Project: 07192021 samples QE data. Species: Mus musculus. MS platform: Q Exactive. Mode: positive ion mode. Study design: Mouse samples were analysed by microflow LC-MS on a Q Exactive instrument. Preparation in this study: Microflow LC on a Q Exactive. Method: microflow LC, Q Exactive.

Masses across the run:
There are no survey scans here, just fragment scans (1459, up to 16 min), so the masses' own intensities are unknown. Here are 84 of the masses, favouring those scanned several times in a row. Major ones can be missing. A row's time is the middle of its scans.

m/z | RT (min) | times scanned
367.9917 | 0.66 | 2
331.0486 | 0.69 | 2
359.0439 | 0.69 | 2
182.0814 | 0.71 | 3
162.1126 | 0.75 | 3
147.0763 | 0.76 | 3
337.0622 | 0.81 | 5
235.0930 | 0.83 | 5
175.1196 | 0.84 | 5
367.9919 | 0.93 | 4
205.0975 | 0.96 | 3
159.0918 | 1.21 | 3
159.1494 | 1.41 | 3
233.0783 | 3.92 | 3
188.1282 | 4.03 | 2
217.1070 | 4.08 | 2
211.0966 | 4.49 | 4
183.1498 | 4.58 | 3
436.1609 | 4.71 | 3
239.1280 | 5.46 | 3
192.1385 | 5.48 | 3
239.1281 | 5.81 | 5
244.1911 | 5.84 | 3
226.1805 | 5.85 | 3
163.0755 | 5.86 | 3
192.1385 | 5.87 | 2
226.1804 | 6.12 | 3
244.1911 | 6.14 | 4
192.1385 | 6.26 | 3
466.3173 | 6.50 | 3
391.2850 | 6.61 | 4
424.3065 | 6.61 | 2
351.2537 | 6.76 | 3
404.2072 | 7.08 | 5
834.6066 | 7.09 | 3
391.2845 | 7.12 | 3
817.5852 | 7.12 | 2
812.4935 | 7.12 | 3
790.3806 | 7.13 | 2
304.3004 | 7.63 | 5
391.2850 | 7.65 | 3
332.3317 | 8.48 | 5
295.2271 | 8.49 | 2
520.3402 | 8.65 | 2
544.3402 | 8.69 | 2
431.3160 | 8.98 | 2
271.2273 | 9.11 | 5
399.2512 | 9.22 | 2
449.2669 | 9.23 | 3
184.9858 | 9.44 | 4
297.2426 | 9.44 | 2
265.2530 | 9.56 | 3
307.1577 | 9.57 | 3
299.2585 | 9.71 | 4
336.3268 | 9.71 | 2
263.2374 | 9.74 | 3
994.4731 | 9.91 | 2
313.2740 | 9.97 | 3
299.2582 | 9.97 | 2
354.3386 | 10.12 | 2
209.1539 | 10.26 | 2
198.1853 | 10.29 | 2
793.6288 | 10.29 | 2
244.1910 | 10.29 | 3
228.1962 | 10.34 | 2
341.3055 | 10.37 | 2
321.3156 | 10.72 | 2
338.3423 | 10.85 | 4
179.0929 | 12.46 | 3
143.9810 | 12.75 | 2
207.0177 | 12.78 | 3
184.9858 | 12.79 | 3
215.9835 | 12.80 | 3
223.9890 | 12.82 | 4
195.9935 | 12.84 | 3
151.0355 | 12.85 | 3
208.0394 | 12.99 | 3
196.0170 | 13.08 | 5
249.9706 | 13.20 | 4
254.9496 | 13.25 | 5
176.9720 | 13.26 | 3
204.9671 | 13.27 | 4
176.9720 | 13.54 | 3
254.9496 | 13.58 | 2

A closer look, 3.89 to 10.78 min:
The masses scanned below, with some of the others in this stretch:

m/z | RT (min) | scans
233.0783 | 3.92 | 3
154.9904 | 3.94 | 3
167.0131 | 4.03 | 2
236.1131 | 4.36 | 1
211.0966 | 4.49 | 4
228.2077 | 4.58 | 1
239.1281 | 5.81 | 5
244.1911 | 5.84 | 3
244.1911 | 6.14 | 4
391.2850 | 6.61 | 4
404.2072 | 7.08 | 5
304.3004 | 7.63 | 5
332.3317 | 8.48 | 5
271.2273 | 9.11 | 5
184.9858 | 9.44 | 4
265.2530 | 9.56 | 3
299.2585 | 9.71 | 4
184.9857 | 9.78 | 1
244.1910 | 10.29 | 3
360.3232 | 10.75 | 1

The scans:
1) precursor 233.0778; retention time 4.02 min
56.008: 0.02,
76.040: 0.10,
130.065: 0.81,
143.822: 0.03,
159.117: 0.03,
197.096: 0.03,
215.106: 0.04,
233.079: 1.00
Best ion formula, uncertain: C11H14NaO4+. Another ion of the same compound would help confirm this.

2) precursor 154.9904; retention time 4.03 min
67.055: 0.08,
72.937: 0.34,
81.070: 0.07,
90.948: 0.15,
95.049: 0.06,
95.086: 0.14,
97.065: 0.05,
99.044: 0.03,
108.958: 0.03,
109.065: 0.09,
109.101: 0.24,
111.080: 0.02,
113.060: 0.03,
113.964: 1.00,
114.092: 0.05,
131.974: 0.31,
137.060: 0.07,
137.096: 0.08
Probably not a sample metabolite as such: iron adduct ion, FeC4H7N2O+.

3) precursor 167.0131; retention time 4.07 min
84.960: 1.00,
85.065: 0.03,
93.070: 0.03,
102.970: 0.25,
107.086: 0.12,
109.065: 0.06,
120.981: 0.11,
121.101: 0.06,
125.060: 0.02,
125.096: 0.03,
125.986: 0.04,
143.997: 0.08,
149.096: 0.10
Likely inorganic or metal-containing ion.

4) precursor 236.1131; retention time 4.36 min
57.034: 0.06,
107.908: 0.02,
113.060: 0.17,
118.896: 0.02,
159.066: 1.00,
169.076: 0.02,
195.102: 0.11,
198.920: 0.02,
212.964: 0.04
[M+NH4]+ of C9H14O6; best candidate, uncertain: triacetin, CC(=O)OCC(COC(C)=O)OC(C)=O. Class: Carboxylic acids and derivatives.
Peaks:
  159.066 C7H11O4+
  113.060 C6H9O2+
  57.034 C3H5O+
Structure candidates for C9H14O6 [M+NH4]+, most likely first:
  0.62 triacetin, CC(=O)OCC(COC(C)=O)OC(C)=O
  0.10 1,1-diacetyloxypropan-2-yl acetate, CC(=O)OC(C)C(OC(C)=O)OC(C)=O
  0.03 3,3-diacetyloxypropyl acetate, CC(=O)OCCC(OC(C)=O)OC(C)=O
  0.25 other

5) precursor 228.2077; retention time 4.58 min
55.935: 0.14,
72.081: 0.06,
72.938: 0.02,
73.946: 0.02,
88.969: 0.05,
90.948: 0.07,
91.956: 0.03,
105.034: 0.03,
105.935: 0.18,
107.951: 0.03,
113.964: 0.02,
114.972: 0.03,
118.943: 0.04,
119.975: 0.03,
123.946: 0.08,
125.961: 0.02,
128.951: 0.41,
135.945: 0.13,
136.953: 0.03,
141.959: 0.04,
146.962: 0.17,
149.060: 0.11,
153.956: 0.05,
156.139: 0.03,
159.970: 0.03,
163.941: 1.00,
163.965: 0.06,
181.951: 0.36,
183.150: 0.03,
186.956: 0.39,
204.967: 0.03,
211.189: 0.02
Best ion formula, uncertain: C12H26N3O+. The call may need more than this one scan. Much of the strong signal is not assigned to this ion.

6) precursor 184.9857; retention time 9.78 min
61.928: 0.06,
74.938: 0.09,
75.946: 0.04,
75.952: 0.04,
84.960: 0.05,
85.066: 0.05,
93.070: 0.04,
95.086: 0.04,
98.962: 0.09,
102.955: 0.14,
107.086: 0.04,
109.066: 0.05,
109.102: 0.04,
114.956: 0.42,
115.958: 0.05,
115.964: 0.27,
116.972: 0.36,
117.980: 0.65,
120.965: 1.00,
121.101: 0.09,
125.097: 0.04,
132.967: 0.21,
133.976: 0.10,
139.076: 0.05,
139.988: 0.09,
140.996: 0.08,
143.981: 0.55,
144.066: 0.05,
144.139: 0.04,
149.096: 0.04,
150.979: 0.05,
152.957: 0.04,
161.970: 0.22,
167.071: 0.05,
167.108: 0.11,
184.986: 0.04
Likely inorganic or metal-containing ion.

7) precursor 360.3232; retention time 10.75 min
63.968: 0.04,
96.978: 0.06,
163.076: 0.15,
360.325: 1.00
Composition C22H43NNaO+; not identified further. Another ion of the same compound would help confirm this.

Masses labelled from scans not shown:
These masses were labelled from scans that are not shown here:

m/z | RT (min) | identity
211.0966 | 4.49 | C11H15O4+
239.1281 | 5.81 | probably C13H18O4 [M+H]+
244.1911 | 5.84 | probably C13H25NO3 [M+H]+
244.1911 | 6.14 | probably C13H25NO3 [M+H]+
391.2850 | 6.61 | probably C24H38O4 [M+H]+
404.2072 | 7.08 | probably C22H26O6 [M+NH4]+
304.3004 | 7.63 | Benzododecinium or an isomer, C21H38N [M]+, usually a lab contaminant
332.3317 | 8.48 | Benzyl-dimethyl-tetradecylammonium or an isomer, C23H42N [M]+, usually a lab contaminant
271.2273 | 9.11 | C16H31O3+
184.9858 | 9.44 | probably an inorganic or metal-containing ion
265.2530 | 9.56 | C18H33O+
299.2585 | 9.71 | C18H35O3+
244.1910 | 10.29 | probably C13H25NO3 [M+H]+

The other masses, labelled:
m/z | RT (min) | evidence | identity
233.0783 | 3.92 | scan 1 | tentatively C11H14NaO4+
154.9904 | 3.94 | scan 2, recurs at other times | probably an iron adduct ion (perhaps background, or a peak's tail)
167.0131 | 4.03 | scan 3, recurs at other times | probably an inorganic or metal-containing ion (perhaps background, or a peak's tail)
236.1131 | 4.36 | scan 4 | tentatively triacetin, C9H14O6 [M+NH4]+
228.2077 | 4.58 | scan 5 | tentatively C12H26N3O+ (the spectrum may be mixed)
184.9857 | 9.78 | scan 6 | probably an inorganic or metal-containing ion
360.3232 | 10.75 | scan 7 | probably C22H43NNaO+